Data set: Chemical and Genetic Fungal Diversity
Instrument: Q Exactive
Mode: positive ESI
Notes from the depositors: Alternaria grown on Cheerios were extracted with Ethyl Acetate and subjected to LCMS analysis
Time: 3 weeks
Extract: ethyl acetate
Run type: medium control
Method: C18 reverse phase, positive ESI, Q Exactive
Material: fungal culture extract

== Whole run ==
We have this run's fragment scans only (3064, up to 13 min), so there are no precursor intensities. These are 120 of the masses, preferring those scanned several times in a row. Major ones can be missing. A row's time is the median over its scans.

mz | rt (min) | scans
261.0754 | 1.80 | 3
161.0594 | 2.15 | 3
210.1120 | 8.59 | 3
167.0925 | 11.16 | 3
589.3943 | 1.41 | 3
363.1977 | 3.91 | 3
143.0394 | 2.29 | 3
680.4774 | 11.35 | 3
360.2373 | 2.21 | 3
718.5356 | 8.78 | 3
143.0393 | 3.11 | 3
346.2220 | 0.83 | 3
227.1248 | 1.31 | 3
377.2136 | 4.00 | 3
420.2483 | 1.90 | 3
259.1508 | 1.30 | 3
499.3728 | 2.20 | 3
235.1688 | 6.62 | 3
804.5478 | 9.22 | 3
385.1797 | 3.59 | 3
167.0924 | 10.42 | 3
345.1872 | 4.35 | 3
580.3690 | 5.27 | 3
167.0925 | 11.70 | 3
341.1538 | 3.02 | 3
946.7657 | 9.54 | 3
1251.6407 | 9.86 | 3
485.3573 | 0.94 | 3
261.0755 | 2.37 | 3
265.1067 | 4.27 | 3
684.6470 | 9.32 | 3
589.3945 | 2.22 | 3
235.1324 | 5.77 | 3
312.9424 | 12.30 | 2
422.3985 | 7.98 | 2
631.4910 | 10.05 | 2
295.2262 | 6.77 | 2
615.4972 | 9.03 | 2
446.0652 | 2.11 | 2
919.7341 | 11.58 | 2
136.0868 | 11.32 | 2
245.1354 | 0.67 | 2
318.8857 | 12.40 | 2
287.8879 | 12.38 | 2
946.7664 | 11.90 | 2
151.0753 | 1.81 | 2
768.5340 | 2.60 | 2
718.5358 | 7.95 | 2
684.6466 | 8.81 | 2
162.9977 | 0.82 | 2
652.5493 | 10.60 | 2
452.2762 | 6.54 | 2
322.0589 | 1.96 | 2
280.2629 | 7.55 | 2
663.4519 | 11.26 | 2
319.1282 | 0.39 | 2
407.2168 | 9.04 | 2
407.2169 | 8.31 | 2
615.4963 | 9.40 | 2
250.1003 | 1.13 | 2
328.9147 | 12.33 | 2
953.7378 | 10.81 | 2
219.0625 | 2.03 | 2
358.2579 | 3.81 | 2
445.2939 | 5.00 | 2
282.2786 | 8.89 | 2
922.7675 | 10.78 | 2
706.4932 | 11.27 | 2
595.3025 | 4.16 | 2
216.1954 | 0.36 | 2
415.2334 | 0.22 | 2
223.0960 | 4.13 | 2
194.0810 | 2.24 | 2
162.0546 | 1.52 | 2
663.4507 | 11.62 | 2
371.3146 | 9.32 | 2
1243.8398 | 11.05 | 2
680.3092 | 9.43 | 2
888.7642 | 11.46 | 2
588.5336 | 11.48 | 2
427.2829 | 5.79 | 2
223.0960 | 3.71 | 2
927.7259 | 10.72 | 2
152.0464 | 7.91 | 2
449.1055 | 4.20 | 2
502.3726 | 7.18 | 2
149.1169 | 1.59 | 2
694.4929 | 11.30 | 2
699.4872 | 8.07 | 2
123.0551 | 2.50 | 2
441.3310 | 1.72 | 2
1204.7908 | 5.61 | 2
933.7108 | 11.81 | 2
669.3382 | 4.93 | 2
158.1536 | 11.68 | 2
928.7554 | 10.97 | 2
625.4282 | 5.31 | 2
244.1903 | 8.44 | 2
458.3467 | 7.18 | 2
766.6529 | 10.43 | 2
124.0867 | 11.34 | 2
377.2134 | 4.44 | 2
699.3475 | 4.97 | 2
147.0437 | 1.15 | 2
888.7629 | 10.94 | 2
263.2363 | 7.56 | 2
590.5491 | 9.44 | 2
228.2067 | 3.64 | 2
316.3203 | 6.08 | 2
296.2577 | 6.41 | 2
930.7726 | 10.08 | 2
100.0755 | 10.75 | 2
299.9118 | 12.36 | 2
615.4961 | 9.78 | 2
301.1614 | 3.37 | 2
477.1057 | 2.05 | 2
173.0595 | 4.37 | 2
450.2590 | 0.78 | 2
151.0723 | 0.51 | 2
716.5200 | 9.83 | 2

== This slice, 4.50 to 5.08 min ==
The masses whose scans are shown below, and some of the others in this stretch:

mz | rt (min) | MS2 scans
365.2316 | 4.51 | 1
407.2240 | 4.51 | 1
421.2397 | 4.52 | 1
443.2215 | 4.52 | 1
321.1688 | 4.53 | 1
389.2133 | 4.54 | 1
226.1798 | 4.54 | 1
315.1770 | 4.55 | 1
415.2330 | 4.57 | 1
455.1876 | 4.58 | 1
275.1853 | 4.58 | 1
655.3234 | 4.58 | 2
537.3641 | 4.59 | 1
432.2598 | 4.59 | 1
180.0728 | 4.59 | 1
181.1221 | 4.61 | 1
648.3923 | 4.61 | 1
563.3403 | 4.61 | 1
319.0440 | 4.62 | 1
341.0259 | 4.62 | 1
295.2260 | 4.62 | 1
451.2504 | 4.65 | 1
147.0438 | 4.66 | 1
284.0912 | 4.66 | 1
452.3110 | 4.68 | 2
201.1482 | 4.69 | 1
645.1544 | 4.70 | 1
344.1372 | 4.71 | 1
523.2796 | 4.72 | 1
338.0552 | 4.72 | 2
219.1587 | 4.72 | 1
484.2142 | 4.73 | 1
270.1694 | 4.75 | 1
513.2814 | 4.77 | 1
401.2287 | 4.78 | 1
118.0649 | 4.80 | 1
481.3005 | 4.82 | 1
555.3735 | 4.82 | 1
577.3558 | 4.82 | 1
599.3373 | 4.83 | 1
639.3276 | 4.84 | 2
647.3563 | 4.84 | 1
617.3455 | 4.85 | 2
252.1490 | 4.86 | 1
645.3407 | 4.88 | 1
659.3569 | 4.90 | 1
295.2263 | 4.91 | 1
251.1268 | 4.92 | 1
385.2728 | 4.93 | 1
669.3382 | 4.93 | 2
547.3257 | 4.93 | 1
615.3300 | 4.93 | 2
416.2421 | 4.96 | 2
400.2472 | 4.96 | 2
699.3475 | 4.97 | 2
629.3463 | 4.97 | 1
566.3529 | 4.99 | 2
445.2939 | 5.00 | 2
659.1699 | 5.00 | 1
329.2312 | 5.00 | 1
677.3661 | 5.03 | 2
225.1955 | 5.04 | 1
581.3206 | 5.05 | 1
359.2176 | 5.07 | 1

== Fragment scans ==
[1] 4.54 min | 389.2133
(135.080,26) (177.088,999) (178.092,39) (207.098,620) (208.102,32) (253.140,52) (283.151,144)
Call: Ion C15H29N6O6+, likely [M+H]+ of C15H28N6O6; structure open.
Possible structures for C15H28N6O6 [M+H]+ (probability):
COCN(COC)c1nc(N(COC)COC)nc(N2COC(C)OC2)n1, p=0.10
COCN(COC)c1nc(N(COC)COC)nc(N(COC)C(C)=O)n1 (in silico), p=0.03
none of these, p=0.87

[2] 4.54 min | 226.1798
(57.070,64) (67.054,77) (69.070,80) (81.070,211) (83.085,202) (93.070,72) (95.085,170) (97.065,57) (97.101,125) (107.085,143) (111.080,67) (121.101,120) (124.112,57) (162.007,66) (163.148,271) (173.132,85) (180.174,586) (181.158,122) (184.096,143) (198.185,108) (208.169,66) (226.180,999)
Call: Ion formula C13H24NO2+; adduct and structure open.

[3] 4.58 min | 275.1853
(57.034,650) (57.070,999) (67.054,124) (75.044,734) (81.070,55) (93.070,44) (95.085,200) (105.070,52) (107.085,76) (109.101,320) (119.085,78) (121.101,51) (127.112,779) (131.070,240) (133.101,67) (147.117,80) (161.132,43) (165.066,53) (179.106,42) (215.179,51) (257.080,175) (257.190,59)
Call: Ion formula C14H27O5+; adduct and structure open.

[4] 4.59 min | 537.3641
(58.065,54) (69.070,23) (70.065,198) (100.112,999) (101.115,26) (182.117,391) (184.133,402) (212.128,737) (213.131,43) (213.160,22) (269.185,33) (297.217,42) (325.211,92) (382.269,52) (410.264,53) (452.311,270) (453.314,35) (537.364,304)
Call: Ion C28H49N4O6+, likely [M+H]+ of C28H48N4O6; structure open.

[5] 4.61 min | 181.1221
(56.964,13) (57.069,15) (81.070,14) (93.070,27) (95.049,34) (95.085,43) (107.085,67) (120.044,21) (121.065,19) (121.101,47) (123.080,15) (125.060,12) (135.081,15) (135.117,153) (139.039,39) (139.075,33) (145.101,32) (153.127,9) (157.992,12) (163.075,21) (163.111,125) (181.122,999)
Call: C11H16O2, [M+H]+: Dihydroactinidiolide or an isomer (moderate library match). O=C1C=C2C(C)(C)CCCC2(C)O1

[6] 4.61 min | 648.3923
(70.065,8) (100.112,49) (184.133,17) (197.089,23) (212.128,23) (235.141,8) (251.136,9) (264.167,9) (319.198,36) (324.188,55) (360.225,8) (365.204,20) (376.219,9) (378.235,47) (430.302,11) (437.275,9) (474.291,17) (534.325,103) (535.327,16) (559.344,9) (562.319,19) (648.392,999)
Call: Ion C31H55N5NaO8+, likely [M+Na]+ of C31H55N5O8; structure open.

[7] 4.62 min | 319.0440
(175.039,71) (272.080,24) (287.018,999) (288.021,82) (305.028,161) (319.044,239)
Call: Ion formula C15H11O8+; adduct and structure open.

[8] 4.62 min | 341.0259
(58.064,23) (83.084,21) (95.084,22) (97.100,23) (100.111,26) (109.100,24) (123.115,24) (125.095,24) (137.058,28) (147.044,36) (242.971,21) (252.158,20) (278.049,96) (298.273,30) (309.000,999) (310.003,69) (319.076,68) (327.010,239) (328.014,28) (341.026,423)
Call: Ion C15H10NaO8+, likely [M+Na]+ of C15H10O8; structure open.
Possible structures for C15H10O8 [M+Na]+ (probability):
Lateropyrone, COC(=O)c1oc(=O)c2c(O)c3c(=O)cc(C)oc3cc2c1O, p=0.24
4-O-Carbomethoxylamellicolic anhydride, COC(=O)c1c(O)c2c3c(c(O)cc(O)c3c1C)C(=O)OC2=O, p=0.15
none of these, p=0.61

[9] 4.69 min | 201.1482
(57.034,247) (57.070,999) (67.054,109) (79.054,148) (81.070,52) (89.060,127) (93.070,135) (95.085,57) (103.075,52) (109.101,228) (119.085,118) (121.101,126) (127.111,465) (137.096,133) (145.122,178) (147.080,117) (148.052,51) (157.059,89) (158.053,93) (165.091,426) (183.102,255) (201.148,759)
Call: Ion formula C11H21O3+; adduct and structure open.

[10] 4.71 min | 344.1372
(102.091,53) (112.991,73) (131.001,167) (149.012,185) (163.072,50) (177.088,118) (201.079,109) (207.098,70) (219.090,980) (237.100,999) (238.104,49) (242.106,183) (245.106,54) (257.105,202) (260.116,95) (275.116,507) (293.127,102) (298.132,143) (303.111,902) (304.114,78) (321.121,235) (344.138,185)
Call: Reads as metal adduct ion.

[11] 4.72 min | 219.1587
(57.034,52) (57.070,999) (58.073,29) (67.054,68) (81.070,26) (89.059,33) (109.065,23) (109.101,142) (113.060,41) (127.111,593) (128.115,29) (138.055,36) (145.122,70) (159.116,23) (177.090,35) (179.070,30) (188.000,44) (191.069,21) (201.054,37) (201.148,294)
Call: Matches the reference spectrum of MG 8:0: C11H22O4, ion [M+H]+. The spectrum gives chain length, not branching or attachment site.

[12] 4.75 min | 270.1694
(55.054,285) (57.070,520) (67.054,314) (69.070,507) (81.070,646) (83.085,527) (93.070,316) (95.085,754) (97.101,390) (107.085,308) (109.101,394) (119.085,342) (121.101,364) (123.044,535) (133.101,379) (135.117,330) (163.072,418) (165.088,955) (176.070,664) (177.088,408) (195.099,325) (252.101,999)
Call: Ion C14H24NO4+, likely [M+NH4]+ of C14H20O4; structure open.

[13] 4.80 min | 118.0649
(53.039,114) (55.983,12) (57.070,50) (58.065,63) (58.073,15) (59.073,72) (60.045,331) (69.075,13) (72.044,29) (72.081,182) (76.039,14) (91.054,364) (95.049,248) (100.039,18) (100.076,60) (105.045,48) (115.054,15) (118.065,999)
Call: Precursor loses HCN to 91.054. Ion formula probably C8H8N+.

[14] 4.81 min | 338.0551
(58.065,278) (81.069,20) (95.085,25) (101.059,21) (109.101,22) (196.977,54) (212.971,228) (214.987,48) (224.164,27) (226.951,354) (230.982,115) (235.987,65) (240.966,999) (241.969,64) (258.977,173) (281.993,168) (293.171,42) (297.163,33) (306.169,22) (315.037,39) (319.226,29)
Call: Reads as inorganic or metal-containing ion. A better scan would help confirm this.

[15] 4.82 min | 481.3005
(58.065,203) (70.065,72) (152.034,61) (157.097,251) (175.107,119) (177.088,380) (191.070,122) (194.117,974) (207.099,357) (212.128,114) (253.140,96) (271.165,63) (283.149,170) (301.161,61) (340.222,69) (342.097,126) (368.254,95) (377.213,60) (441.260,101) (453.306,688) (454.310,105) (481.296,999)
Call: Precursor loses CO to 453.306. Fragments with one fitting formula: 157.097 C7H13N2O2+, 70.065 C4H8N+, 58.065 C3H8N+.

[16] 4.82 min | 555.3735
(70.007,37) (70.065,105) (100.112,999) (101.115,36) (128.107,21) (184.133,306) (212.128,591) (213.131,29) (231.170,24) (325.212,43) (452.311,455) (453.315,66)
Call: Ion C28H51N4O7+, likely [M+H]+ of C28H50N4O7; structure open.

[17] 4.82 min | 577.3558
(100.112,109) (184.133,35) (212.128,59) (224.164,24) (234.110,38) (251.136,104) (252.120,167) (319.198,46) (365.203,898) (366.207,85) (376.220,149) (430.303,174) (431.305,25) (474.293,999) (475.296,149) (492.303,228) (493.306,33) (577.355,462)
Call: Appears at about the same time as scan 16, and the two masses fit one molecule, C28H50N4O7, as [M+H]+ there and [M+Na]+ here. That would make the ion C28H50N4NaO7+.

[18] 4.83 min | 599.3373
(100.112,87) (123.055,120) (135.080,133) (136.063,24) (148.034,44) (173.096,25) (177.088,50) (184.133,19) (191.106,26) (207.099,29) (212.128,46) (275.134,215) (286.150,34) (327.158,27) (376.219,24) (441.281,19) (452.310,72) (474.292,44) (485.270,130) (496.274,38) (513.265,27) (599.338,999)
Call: Elutes with scan 16, and together they fit one molecule, C28H50N4O7, as [M+H]+ there and [M+2Na-H]+ here. Going by this scan only: Fragments with one fitting formula: 135.080 C9H11O+, 123.055 C6H7N2O+, 100.112 C6H14N+.

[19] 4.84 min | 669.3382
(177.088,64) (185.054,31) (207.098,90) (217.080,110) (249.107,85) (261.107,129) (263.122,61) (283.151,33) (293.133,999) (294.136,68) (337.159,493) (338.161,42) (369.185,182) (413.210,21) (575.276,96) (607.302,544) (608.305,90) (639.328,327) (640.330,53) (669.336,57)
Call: Precursor loses CH2O to 639.328. Ion formula probably C24H46N12NaO9+.
Possible structures for C24H46N12O9 [M+Na]+ (probability):
COCN(COC)c1nc(NCOCNc2nc(N(COC)COC)nc(N(COC)COC)n2)nc(N(COC)COC)n1, p=0.18
none of these, p=0.82

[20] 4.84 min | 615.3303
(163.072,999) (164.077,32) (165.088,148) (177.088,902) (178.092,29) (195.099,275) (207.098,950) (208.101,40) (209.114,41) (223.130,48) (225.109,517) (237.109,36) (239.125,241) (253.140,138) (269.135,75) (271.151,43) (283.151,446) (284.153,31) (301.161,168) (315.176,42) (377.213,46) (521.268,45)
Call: Unknown.

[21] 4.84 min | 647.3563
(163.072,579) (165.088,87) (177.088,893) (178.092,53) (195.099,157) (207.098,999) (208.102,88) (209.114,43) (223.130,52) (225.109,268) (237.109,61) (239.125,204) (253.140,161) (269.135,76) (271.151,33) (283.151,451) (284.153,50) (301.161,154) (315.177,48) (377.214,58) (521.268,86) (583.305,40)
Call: Ion formula probably C24H47N12O9+.
Possible structures for C24H46N12O9 [M+H]+ (probability):
COCN(COC)c1nc(NCOCNc2nc(N(COC)COC)nc(N(COC)COC)n2)nc(N(COC)COC)n1, p=0.33
none of these, p=0.67

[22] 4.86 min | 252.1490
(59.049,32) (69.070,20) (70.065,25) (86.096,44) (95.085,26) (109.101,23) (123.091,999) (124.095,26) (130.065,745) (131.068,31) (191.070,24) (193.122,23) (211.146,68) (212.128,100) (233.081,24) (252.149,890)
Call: Ion C16H18N3+, likely [M+H]+ of C16H17N3; structure open.

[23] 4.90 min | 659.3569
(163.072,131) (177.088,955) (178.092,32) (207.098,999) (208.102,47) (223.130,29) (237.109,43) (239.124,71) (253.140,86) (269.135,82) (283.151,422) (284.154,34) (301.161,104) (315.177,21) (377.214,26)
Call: Ranked ion formulas (unconfirmed): C35H56NaO8S+, score 0.18.

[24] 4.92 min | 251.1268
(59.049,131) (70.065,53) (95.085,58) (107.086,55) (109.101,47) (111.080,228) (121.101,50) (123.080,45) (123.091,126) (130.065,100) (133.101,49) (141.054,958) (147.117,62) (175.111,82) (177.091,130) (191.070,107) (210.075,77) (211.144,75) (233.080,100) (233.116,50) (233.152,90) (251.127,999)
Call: Ion C14H19O4+, likely [M+H]+ of C14H18O4; structure open.

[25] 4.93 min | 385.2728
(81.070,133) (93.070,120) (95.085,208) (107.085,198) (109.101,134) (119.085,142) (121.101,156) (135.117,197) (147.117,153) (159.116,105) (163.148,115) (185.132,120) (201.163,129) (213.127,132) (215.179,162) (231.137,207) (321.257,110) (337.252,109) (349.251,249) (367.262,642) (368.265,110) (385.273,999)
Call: Ion formula C25H37O3+; adduct and structure open.

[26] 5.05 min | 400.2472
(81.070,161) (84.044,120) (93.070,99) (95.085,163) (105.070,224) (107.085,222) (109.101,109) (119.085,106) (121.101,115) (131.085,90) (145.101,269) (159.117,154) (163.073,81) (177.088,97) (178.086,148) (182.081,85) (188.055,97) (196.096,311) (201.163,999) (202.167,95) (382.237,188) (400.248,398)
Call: Tentative: Altersetin (C24H33NO4, [M+H]+), CC=CC=CC1C=CC2CC(C)CCC2C1(C)C(O)=C1C(=O)C(C(C)O)N=C1O, or a close isomer. Alternative with the same formula: CC=CC=CC1C=CC2CC(C)CCC2C1(C)C(=O)c1c(O)[nH]c(C(C)O)c1O.

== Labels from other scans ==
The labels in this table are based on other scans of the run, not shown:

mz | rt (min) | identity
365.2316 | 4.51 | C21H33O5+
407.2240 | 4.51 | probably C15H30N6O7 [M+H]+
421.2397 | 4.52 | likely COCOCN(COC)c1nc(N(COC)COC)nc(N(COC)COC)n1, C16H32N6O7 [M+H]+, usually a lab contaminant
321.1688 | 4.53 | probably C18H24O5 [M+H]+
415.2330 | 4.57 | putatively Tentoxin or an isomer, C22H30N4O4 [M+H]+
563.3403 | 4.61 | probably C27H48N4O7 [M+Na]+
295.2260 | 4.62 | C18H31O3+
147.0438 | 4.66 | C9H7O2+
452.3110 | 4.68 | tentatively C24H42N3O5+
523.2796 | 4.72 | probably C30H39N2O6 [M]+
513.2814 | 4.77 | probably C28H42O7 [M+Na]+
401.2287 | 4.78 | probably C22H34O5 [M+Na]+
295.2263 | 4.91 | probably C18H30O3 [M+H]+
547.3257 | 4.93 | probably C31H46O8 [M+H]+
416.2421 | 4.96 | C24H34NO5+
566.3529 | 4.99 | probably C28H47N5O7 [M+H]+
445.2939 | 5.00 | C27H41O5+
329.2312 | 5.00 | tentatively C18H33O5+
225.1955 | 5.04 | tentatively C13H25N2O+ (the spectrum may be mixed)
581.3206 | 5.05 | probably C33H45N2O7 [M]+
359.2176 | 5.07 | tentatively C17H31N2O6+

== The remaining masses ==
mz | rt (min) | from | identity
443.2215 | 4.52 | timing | probably [M+Na]+ of the molecule that gives 421.2397 (likely COCOCN(COC)c1nc(N(COC)COC)nc(N(COC)COC)n1), usually a lab contaminant
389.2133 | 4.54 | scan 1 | probably C15H28N6O6 [M+H]+
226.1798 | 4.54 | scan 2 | C13H24NO2+
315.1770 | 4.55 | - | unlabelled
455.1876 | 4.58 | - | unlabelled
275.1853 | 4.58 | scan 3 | C14H27O5+
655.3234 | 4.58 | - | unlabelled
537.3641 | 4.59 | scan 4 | probably C28H48N4O6 [M+H]+
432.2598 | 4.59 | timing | probably [M+NH4]+ of the molecule that gives 415.2330 (putatively Tentoxin or an isomer)
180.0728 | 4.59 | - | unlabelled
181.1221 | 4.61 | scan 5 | tentatively Dihydroactinidiolide or an isomer, C11H16O2 [M+H]+
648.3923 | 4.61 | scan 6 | probably C31H55N5O8 [M+Na]+
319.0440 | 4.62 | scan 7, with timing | probably [M+H]+ of the molecule that gives 341.0259 (C15H10O8)
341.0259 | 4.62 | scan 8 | probably C15H10O8 [M+Na]+
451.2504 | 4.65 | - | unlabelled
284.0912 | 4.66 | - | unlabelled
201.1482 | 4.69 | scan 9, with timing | probably [M+H-H2O]+ of the molecule that gives 219.1587 (putatively MG 8:0)
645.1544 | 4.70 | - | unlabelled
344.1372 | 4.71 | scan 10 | probably a metal adduct ion
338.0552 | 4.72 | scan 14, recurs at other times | probably an inorganic or metal-containing ion (perhaps background, or a peak's tail)
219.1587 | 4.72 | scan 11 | putatively MG 8:0, C11H22O4 [M+H]+
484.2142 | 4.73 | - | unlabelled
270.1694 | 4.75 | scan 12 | probably C14H20O4 [M+NH4]+
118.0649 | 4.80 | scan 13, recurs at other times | tentatively C8H8N+ (perhaps background, or a peak's tail)
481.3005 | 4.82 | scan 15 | unlabelled
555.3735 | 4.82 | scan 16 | probably C28H50N4O7 [M+H]+
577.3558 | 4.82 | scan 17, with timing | probably [M+Na]+ of the molecule that gives 555.3735 (C28H50N4O7)
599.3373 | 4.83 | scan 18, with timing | probably [M+2Na-H]+ of the molecule that gives 555.3735 (C28H50N4O7)
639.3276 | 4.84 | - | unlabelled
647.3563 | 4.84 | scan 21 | tentatively C24H47N12O9+
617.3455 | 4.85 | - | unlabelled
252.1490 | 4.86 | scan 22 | probably C16H17N3 [M+H]+
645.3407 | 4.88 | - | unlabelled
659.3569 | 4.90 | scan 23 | unlabelled
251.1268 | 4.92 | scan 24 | probably C14H18O4 [M+H]+
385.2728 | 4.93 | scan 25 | C25H37O3+
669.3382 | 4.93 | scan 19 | tentatively C24H46N12NaO9+
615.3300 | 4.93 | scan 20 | unlabelled
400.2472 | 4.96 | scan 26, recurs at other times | tentatively Altersetin or an isomer, C24H33NO4 [M+H]+ (perhaps background, or a peak's tail)
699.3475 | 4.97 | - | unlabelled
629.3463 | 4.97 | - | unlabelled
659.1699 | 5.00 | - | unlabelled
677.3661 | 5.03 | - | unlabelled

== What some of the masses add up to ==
- At 4.52 min, 2 masses probably come from one molecule, likely COCOCN(COC)c1nc(N(COC)COC)nc(N(COC)COC)n1 (C16H32N6O7), usually a lab contaminant: 421.2397 [M+H]+ and 443.2215 [M+Na]+.
- At 4.57 min, 2 masses probably come from one molecule, putatively Tentoxin or an isomer (C22H30N4O4): 415.2330 [M+H]+ and 432.2598 [M+NH4]+.
- At 4.62 min, 2 masses probably come from one molecule, C15H10O8: 341.0259 [M+Na]+ and 319.0440 [M+H]+.
- At 4.72 min, 2 masses probably come from one molecule, putatively MG 8:0 (C11H22O4): 219.1587 [M+H]+ and 201.1482 [M+H-H2O]+.
- At 4.82 min, 3 masses probably come from one molecule, C28H50N4O7: 555.3735 [M+H]+, 577.3558 [M+Na]+ and 599.3373 [M+2Na-H]+.